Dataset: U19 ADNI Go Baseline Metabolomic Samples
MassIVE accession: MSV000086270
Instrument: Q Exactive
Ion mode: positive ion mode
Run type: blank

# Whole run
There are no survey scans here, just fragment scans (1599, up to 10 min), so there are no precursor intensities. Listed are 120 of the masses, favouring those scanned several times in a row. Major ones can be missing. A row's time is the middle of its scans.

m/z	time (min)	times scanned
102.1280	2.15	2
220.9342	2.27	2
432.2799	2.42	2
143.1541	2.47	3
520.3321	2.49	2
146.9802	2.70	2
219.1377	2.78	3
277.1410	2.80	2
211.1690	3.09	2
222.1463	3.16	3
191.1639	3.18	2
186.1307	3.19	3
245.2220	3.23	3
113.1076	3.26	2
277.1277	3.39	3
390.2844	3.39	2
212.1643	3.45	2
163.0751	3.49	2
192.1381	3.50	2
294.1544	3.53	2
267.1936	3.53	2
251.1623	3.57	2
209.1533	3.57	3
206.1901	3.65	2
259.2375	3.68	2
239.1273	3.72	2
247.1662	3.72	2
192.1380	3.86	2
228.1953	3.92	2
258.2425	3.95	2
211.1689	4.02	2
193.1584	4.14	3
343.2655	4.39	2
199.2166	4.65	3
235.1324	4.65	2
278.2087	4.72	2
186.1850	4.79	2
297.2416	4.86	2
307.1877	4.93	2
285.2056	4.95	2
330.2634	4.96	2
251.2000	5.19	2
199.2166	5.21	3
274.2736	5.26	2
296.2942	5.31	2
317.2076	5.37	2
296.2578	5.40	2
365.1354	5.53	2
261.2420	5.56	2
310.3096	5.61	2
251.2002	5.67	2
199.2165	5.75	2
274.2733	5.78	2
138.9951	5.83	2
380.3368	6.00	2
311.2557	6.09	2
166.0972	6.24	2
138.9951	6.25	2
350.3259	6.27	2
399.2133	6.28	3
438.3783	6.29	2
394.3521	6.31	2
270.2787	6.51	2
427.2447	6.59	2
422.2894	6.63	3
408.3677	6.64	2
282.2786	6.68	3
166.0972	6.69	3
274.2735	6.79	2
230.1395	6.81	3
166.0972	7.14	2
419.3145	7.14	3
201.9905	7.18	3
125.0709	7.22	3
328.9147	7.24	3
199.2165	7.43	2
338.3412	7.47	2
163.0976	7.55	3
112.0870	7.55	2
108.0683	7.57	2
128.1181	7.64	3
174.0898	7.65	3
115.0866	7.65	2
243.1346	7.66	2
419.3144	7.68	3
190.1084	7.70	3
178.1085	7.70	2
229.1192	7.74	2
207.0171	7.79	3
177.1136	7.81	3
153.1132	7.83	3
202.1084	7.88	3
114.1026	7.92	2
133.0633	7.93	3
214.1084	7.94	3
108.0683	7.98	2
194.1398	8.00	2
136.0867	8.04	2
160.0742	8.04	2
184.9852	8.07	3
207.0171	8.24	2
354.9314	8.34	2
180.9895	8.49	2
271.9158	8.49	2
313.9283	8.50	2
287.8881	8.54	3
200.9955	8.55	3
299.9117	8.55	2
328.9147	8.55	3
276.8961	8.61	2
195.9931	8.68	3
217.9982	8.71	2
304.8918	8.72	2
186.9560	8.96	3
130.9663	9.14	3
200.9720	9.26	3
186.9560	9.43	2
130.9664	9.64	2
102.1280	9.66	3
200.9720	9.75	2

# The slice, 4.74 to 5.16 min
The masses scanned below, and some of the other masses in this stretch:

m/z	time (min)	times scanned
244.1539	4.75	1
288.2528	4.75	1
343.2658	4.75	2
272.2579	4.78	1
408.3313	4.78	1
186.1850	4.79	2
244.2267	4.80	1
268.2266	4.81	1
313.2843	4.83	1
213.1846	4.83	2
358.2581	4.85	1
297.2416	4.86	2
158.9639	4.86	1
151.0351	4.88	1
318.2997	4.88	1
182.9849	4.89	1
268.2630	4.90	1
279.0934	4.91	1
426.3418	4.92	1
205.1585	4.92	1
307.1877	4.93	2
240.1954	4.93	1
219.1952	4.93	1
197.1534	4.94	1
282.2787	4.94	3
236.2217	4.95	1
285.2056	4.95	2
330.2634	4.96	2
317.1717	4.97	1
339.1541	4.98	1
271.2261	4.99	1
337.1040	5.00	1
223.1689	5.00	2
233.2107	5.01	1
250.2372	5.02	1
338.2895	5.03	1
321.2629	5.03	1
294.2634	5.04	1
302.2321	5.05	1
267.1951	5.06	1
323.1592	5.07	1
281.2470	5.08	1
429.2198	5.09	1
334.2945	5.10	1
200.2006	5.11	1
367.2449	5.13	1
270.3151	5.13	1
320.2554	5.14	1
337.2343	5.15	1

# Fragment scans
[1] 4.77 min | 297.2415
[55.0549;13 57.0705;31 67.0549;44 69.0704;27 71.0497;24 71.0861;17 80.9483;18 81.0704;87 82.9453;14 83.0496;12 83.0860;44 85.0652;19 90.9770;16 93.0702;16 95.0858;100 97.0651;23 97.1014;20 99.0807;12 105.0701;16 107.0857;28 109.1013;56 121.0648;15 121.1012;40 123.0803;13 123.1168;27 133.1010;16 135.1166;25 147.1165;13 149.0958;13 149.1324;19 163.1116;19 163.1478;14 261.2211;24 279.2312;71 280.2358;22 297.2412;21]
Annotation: The ion is C18H33O3+. A better scan would help confirm this. Confidence 0.98.
Peaks: m/z 297.2412 precursor; m/z 261.2211 C18H29O+; m/z 163.1478 C12H19+; m/z 163.1116 C11H15O+; m/z 149.1324 C11H17+; m/z 149.0958 C10H13O+; m/z 147.1165 C11H15+; m/z 135.1166 C10H15+; m/z 133.1010 C10H13+; m/z 123.1168 C9H15+; m/z 123.0803 C8H11O+; m/z 121.1012 C9H13+; m/z 121.0648 C8H9O+; m/z 109.1013 C8H13+; m/z 107.0857 C8H11+; m/z 105.0701 C8H9+; m/z 99.0807 C6H11O+; m/z 97.1014 C7H13+; m/z 97.0651 C6H9O+; m/z 95.0858 C7H11+; m/z 93.0702 C7H9+; m/z 85.0652 C5H9O+; m/z 83.0860 C6H11+; m/z 83.0496 C5H7O+; m/z 81.0704 C6H9+; m/z 71.0861 C5H11+; m/z 71.0497 C4H7O+; m/z 69.0704 C5H9+; m/z 67.0549 C5H7+; m/z 57.0705 C4H9+; m/z 55.0549 C4H7+

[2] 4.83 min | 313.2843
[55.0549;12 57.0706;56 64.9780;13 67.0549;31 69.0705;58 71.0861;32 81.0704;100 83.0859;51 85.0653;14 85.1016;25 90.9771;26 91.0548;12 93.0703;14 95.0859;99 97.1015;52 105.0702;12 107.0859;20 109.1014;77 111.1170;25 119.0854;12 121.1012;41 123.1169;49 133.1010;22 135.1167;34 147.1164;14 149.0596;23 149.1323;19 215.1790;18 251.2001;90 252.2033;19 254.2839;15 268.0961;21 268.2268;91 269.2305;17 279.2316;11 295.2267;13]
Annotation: Ion formula probably C18H37N2O2+. This ion alone may not settle the call. Confidence 0.90.
Peaks: m/z 268.2268 C16H30NO2+; m/z 254.2839 C17H36N+; m/z 149.1323 C11H17+; m/z 147.1164 C11H15+; m/z 135.1167 C10H15+; m/z 133.1010 C10H13+; m/z 123.1169 C9H15+; m/z 121.1012 C9H13+; m/z 119.0854 C9H11+; m/z 111.1170 C8H15+; m/z 109.1014 C8H13+; m/z 107.0859 C8H11+; m/z 105.0702 C8H9+; m/z 97.1015 C7H13+; m/z 95.0859 C7H11+; m/z 93.0703 C7H9+; m/z 91.0548 C7H7+; m/z 85.1016 C6H13+; m/z 85.0653 C5H9O+; m/z 83.0859 C6H11+; m/z 81.0704 C6H9+; m/z 71.0861 C5H11+; m/z 69.0705 C5H9+; m/z 67.0549 C5H7+; m/z 57.0706 C4H9+; m/z 55.0549 C4H7+

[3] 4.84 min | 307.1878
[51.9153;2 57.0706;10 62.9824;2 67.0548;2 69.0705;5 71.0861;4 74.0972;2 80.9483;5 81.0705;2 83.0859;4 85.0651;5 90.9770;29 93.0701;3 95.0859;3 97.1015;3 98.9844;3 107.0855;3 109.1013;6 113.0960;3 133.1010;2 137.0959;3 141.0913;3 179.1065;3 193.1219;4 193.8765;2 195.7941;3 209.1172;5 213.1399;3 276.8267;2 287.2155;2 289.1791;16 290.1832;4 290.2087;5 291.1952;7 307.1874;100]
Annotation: The ion is C16H28NaO4+. This ion alone may not settle the call.

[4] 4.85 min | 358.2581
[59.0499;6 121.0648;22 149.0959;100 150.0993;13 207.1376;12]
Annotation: Ion formula probably C19H36NO5+. This ion alone may not settle the call. Confidence 0.73.
Peaks: m/z 149.0959 C10H13O+; m/z 121.0648 C8H9O+; m/z 59.0499 C3H7O+

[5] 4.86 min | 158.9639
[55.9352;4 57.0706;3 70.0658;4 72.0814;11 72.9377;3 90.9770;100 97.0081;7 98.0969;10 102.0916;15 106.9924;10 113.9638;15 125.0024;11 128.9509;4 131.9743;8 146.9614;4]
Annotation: Likely salt cluster ion. A better scan would help confirm this. Confidence 0.78.

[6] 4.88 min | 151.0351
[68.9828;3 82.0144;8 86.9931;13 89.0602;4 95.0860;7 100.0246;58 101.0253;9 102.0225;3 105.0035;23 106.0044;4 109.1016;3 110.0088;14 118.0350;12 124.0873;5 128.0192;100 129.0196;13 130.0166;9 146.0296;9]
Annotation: Likely magnesium adduct ion: MgC5H7N2O2+. Confidence 0.79.

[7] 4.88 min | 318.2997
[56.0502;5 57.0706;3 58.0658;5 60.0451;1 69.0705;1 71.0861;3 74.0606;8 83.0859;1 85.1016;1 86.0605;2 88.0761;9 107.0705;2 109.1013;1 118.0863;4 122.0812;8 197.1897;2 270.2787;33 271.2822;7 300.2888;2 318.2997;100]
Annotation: Tentatively N,N-bis(2-hydroxyethyl)tetradecan-1-amine oxide, CCCCCCCCCCCCCC[N+]([O-])(CCO)CCO or a related isomer (C18H39NO3, [M+H]+). Confidence 0.69. Likely class: Organonitrogen compounds.
Peaks: m/z 318.2997 precursor; m/z 270.2787 C17H36NO+; m/z 122.0812 C4H12NO3+; m/z 118.0863 C5H12NO2+; m/z 109.1013 C8H13+; m/z 107.0705 C4H11O3+; m/z 88.0761 C4H10NO+; m/z 86.0605 C4H8NO+; m/z 74.0606 C3H8NO+; m/z 71.0861 C5H11+; m/z 58.0658 C3H8N+; m/z 57.0706 C4H9+; m/z 56.0502 C3H6N+

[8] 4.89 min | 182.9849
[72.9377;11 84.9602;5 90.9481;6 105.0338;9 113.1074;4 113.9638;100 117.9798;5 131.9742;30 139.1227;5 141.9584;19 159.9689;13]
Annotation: Likely inorganic or metal-containing ion. Confidence 0.80.

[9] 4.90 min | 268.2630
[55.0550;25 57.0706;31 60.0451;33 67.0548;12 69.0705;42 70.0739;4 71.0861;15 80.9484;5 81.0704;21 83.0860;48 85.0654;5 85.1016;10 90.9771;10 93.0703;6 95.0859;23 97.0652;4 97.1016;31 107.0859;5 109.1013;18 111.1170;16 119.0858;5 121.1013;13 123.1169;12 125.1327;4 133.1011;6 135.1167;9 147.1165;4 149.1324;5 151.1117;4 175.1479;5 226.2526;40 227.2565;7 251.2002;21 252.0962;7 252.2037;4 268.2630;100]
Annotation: The ion is C17H34NO+. Confidence 1.00.
Peaks: m/z 268.2630 precursor; m/z 226.2526 C15H32N+; m/z 147.1165 C11H15+; m/z 135.1167 C10H15+; m/z 133.1011 C10H13+; m/z 125.1327 C9H17+; m/z 123.1169 C9H15+; m/z 121.1013 C9H13+; m/z 119.0858 C9H11+; m/z 111.1170 C8H15+; m/z 109.1013 C8H13+; m/z 107.0859 C8H11+; m/z 97.1016 C7H13+; m/z 97.0652 C6H9O+; m/z 95.0859 C7H11+; m/z 93.0703 C7H9+; m/z 85.1016 C6H13+; m/z 85.0654 C5H9O+; m/z 83.0860 C6H11+; m/z 81.0704 C6H9+; m/z 71.0861 C5H11+; m/z 69.0705 C5H9+; m/z 67.0548 C5H7+; m/z 60.0451 C2H6NO+; m/z 57.0706 C4H9+; m/z 55.0550 C4H7+
Possible structures for C17H33NO [M+H]+ (probability): N-[(E)-pentadec-2-enyl]acetamide, CCCCCCCCCCCCC=CCNC(C)=O 0.12; something else 0.88

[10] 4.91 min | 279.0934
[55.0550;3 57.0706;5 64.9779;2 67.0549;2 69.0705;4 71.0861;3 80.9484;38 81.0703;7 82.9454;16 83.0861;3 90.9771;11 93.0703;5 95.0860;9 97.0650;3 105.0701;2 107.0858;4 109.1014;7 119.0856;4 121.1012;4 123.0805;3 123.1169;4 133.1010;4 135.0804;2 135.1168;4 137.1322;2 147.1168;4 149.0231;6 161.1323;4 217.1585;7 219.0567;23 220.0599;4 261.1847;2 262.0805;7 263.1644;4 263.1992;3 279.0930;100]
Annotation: The ion is C18H16OP+. A better scan would help confirm this.

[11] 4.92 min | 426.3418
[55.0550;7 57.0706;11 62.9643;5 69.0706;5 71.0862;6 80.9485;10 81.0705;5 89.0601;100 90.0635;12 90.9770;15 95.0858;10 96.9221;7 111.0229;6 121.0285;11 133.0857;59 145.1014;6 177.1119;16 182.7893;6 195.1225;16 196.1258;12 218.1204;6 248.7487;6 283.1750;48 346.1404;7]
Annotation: C21H48NO7+; most likely C21H44O7 as [M+NH4]+. No structure assigned. Confidence 0.90.
Peaks: m/z 283.1750 C12H27O7+; m/z 195.1225 C8H19O5+; m/z 177.1119 C8H17O4+; m/z 145.1014 C11H13+; m/z 133.0857 C6H13O3+; m/z 121.0285 C7H5O2+; m/z 95.0858 C7H11+; m/z 89.0601 C4H9O2+; m/z 81.0705 C6H9+; m/z 71.0862 C5H11+; m/z 69.0706 C5H9+; m/z 57.0706 C4H9+; m/z 55.0550 C4H7+
Possible structures for C21H44O7 [M+NH4]+ (probability): CCCCCCC(CC)OCCOCCOCCOCCOCCOCCO 0.07; CCCCCCCC(C)OCCOCCOCCOCCOCCOCCO (in silico) 0.06; CCCCCCCCCOCCOCCOCCOCCOCCOCCO 0.05; CCCCC(CCCC)OCCOCCOCCOCCOCCOCCO (in silico) 0.04; CCCCCC(CCC)OCCOCCOCCOCCOCCOCCO 0.03; something else 0.75

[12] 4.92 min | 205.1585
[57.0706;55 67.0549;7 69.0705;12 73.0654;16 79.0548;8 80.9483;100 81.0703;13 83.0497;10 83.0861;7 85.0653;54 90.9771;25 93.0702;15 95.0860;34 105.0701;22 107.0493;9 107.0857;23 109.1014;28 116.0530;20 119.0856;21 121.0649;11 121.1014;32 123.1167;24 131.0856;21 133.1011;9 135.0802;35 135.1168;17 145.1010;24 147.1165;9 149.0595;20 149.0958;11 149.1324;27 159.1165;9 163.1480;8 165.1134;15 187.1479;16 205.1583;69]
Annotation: The ion is C14H21O+. Confidence 1.00.
Peaks: m/z 205.1583 precursor; m/z 187.1479 C14H19+; m/z 163.1480 C12H19+; m/z 159.1165 C12H15+; m/z 149.1324 C11H17+; m/z 149.0958 C10H13O+; m/z 147.1165 C11H15+; m/z 145.1010 C11H13+; m/z 135.1168 C10H15+; m/z 135.0802 C9H11O+; m/z 133.1011 C10H13+; m/z 131.0856 C10H11+; m/z 123.1167 C9H15+; m/z 121.1014 C9H13+; m/z 121.0649 C8H9O+; m/z 119.0856 C9H11+; m/z 109.1014 C8H13+; m/z 107.0857 C8H11+; m/z 107.0493 C7H7O+; m/z 105.0701 C8H9+; m/z 95.0860 C7H11+; m/z 93.0702 C7H9+; m/z 85.0653 C5H9O+; m/z 83.0861 C6H11+; m/z 83.0497 C5H7O+; m/z 81.0703 C6H9+; m/z 79.0548 C6H7+; m/z 73.0654 C4H9O+; m/z 69.0705 C5H9+; m/z 67.0549 C5H7+; m/z 57.0706 C4H9+

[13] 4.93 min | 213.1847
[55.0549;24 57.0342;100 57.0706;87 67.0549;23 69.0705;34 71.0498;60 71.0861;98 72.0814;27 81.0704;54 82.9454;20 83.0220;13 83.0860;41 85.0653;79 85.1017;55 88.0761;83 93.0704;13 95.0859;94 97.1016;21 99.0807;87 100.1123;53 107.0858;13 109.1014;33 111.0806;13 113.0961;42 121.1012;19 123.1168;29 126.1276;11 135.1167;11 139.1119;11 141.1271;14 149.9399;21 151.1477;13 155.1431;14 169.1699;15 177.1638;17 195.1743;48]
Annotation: Neutral losses: H2O to 195.1743, 2 H2O to 177.1638. Fragments with one fitting formula: 169.1699 C10H21N2+, 155.1431 C10H19O+, 139.1119 C9H15O+, 123.1168 C9H15+, 113.0961 C7H13O+, 111.0806 C7H11O+, 109.1014 C8H13+, 99.0807 C6H11O+, 97.1016 C7H13+, 95.0859 C7H11+, 85.1017 C6H13+, 85.0653 C5H9O+, 83.0860 C6H11+, 81.0704 C6H9+, 71.0861 C5H11+, 71.0498 C4H7O+.

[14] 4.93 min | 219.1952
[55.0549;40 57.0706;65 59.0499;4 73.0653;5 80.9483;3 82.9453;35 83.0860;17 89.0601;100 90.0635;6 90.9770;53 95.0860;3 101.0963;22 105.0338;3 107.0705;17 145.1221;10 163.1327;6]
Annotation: Tentatively 1-[2-(2-butoxyethoxy)ethoxy]butane, CCCCOCCOCCOCCCC (C12H26O3, [M+H]+). Confidence 0.69.
Peaks: m/z 163.1327 C8H19O3+; m/z 145.1221 C8H17O2+; m/z 107.0705 C4H11O3+; m/z 101.0963 C6H13O+; m/z 83.0860 C6H11+; m/z 73.0653 C4H9O+; m/z 57.0706 C4H9+; m/z 55.0549 C4H7+
Possible structures for C12H26O3 [M+H]+ (probability): 1-[2-(2-butoxyethoxy)ethoxy]butane, CCCCOCCOCCOCCCC 0.69; something else 0.31

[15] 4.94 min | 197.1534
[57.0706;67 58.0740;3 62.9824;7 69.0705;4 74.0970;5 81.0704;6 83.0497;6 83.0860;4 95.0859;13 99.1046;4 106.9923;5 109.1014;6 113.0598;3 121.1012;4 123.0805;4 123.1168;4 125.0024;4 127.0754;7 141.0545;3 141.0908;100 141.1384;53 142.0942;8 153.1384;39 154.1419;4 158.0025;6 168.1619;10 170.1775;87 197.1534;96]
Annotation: The ion is C12H21O2+.

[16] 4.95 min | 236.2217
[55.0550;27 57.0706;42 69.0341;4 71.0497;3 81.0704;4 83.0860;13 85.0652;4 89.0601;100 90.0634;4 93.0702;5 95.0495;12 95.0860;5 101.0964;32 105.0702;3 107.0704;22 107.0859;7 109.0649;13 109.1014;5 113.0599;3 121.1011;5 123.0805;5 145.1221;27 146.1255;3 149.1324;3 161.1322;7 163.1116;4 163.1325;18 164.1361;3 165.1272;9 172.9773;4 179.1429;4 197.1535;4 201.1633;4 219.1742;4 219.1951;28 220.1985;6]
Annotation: Appears at about the same time as scan 14, and together they fit one molecule, C12H26O3, as [M+H]+ there and [M+NH4]+ here. Likely 1-[2-(2-butoxyethoxy)ethoxy]butane, CCCCOCCOCCOCCCC (C12H26O3, [M+NH4]+). Confidence 0.74. Likely class: Organooxygen compounds.
Peaks: m/z 219.1951 C12H27O3+; m/z 163.1325 C8H19O3+ (*OCCOCCOCCCC); m/z 121.1011 C9H13+; m/z 109.1014 C8H13+; m/z 107.0859 C8H11+; m/z 107.0704 C4H11O3+; m/z 101.0964 C6H13O+ (*CCOCCCC); m/z 95.0860 C7H11+; m/z 93.0702 C7H9+; m/z 85.0652 C5H9O+; m/z 83.0860 C6H11+; m/z 57.0706 C4H9+ (*CCCC); m/z 55.0550 C4H7+
Possible structures for C12H26O3 [M+NH4]+ (probability): 1-[2-(2-butoxyethoxy)ethoxy]butane, CCCCOCCOCCOCCCC 0.74; something else 0.26

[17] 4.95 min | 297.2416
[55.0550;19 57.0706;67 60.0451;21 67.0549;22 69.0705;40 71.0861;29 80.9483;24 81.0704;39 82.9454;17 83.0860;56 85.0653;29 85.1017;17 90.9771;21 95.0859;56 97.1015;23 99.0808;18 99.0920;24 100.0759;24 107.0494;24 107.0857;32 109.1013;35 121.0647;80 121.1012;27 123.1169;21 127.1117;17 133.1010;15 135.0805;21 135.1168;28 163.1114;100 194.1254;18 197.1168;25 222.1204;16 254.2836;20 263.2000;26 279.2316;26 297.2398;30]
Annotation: C18H33O3+; most likely C18H32O3 as [M+H]+. No structure assigned. Confidence 0.85.
Peaks: m/z 297.2398 precursor; m/z 279.2316 C18H31O2+; m/z 263.2000 C17H27O2+; m/z 197.1168 C11H17O3+; m/z 163.1114 C11H15O+; m/z 135.1168 C10H15+; m/z 135.0805 C9H11O+; m/z 133.1010 C10H13+; m/z 127.1117 C8H15O+; m/z 123.1169 C9H15+; m/z 121.1012 C9H13+; m/z 121.0647 C8H9O+; m/z 109.1013 C8H13+; m/z 107.0857 C8H11+; m/z 107.0494 C7H7O+; m/z 99.0808 C6H11O+; m/z 97.1015 C7H13+; m/z 95.0859 C7H11+; m/z 85.1017 C6H13+; m/z 85.0653 C5H9O+; m/z 83.0860 C6H11+; m/z 81.0704 C6H9+; m/z 71.0861 C5H11+; m/z 69.0705 C5H9+; m/z 67.0549 C5H7+; m/z 57.0706 C4H9+; m/z 55.0550 C4H7+

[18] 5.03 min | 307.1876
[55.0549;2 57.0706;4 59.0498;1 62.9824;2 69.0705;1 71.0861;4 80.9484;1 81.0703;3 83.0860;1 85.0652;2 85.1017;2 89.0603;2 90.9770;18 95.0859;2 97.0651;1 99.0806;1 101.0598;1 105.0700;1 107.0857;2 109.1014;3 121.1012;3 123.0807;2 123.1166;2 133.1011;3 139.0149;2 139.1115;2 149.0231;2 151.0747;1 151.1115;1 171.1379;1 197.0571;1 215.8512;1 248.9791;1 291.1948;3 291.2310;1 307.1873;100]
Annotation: The ion is C16H28NaO4+. This ion alone may not settle the call. Confidence 0.97.
Peaks: m/z 307.1873 precursor; m/z 171.1379 C10H19O2+; m/z 151.1115 C10H15O+; m/z 151.0747 C9H11O2+; m/z 139.1115 C9H15O+; m/z 133.1011 C10H13+; m/z 123.1166 C9H15+; m/z 123.0807 C8H11O+; m/z 121.1012 C9H13+; m/z 109.1014 C8H13+; m/z 107.0857 C8H11+; m/z 105.0700 C8H9+; m/z 101.0598 C5H9O2+; m/z 99.0806 C6H11O+; m/z 97.0651 C6H9O+; m/z 95.0859 C7H11+; m/z 85.1017 C6H13+; m/z 85.0652 C5H9O+; m/z 83.0860 C6H11+; m/z 81.0703 C6H9+; m/z 71.0861 C5H11+; m/z 69.0705 C5H9+; m/z 59.0498 C3H7O+; m/z 57.0706 C4H9+; m/z 55.0549 C4H7+

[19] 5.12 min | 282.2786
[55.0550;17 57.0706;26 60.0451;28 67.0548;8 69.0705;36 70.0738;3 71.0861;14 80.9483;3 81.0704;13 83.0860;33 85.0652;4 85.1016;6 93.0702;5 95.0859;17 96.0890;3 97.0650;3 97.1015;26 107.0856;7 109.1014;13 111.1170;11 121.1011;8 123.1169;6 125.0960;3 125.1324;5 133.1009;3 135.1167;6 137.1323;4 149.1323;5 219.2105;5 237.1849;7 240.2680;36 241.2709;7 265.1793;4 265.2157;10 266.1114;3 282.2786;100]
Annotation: The ion is C18H36NO+. Confidence 1.00.
Peaks: m/z 282.2786 precursor; m/z 240.2680 C16H34N+; m/z 219.2105 C16H27+; m/z 149.1323 C11H17+; m/z 137.1323 C10H17+; m/z 135.1167 C10H15+; m/z 133.1009 C10H13+; m/z 125.1324 C9H17+; m/z 125.0960 C8H13O+; m/z 123.1169 C9H15+; m/z 121.1011 C9H13+; m/z 111.1170 C8H15+; m/z 109.1014 C8H13+; m/z 107.0856 C8H11+; m/z 97.1015 C7H13+; m/z 97.0650 C6H9O+; m/z 95.0859 C7H11+; m/z 93.0702 C7H9+; m/z 85.1016 C6H13+; m/z 85.0652 C5H9O+; m/z 83.0860 C6H11+; m/z 81.0704 C6H9+; m/z 71.0861 C5H11+; m/z 69.0705 C5H9+; m/z 67.0548 C5H7+; m/z 60.0451 C2H6NO+; m/z 57.0706 C4H9+; m/z 55.0550 C4H7+
Possible structures (probability): CCCCCCC=CCCCCCCCCNC(C)=O as [M+H]+ (in silico) 0.08; N-[(2S,3R)-3-hydroxyhexadecan-2-yl]acetamide, CCCCCCCCCCCCCC(O)C(C)NC(C)=O as [M+H-H2O]+ 0.04; something else 0.88

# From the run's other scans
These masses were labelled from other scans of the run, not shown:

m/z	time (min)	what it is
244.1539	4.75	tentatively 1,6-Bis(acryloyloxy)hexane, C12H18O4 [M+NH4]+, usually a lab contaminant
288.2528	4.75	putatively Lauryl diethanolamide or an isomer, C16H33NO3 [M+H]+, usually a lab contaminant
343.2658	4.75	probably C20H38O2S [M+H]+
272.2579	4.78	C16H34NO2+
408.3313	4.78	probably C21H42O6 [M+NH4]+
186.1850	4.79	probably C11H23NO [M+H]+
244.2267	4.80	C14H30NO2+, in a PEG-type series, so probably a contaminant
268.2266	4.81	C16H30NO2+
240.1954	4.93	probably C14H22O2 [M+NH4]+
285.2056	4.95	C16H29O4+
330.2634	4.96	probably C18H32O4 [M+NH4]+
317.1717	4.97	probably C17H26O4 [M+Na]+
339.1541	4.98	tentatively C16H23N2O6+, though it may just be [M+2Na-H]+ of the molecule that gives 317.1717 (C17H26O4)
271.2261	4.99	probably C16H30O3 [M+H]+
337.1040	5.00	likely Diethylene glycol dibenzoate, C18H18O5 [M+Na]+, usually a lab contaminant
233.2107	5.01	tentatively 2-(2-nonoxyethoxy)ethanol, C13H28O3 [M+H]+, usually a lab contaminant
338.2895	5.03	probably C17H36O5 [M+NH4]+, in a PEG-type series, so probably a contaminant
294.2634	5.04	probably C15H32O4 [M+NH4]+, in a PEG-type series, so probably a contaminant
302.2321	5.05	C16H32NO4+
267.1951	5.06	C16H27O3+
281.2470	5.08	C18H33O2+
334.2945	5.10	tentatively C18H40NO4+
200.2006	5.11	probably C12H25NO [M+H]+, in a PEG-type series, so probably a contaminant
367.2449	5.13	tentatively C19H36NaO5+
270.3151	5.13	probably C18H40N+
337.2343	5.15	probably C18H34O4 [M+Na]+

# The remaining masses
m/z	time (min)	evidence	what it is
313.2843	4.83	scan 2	tentatively C18H37N2O2+
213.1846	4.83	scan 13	unlabelled
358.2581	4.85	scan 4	tentatively C19H36NO5+
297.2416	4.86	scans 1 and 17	probably C18H32O3 [M+H]+
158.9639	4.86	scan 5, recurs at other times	probably a salt cluster ion (perhaps background, or a peak's tail)
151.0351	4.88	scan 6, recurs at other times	probably a magnesium adduct ion (perhaps background, or a peak's tail)
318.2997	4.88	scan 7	tentatively N,N-bis(2-hydroxyethyl)tetradecan-1-amine oxide or an isomer, C18H39NO3 [M+H]+, usually a lab contaminant
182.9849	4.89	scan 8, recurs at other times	probably an inorganic or metal-containing ion (perhaps background, or a peak's tail)
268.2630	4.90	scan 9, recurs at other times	C17H34NO+ (perhaps background, or a peak's tail)
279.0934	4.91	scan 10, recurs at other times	probably C18H16OP+ (perhaps background, or a peak's tail)
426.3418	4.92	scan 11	probably C21H44O7 [M+NH4]+, in a PEG-type series, so probably a contaminant
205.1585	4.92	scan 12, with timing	probably [M+H-H2O]+ of the molecule that gives 240.1954 (C14H22O2)
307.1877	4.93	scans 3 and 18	probably C16H28NaO4+
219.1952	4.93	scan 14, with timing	probably [M+H]+ of the molecule that gives 236.2217 (likely 1-[2-(2-butoxyethoxy)ethoxy]butane), usually a lab contaminant
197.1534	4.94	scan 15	probably C12H21O2+
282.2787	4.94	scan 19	C18H36NO+
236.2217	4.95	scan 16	likely 1-[2-(2-butoxyethoxy)ethoxy]butane, C12H26O3 [M+NH4]+, usually a lab contaminant
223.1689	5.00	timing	probably [M+H]+ of the molecule that gives 240.1954 (C14H22O2)
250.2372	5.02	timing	probably [M+NH4]+ of the molecule that gives 233.2107 (tentatively 2-(2-nonoxyethoxy)ethanol), usually a lab contaminant
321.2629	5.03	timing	probably [M+H]+ of the molecule that gives 338.2895 (C17H36O5), in a PEG-type series, so probably a contaminant
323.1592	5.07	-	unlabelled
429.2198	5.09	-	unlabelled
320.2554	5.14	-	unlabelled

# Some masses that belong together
- At 4.93 min, 3 masses probably come from one molecule, C14H22O2: 240.1954 [M+NH4]+, 223.1689 [M+H]+ and 205.1585 [M+H-H2O]+.
- At 4.95 min, 2 masses probably come from one molecule, likely 1-[2-(2-butoxyethoxy)ethoxy]butane (C12H26O3), usually a lab contaminant: 236.2217 [M+NH4]+ and 219.1952 [M+H]+.
- At 5.01 min, 2 masses probably come from one molecule, tentatively 2-(2-nonoxyethoxy)ethanol (C13H28O3), usually a lab contaminant: 233.2107 [M+H]+ and 250.2372 [M+NH4]+.
- At 5.03 min, 2 masses probably come from one molecule, C17H36O5, in a PEG-type series, so probably a contaminant: 338.2895 [M+NH4]+ and 321.2629 [M+H]+.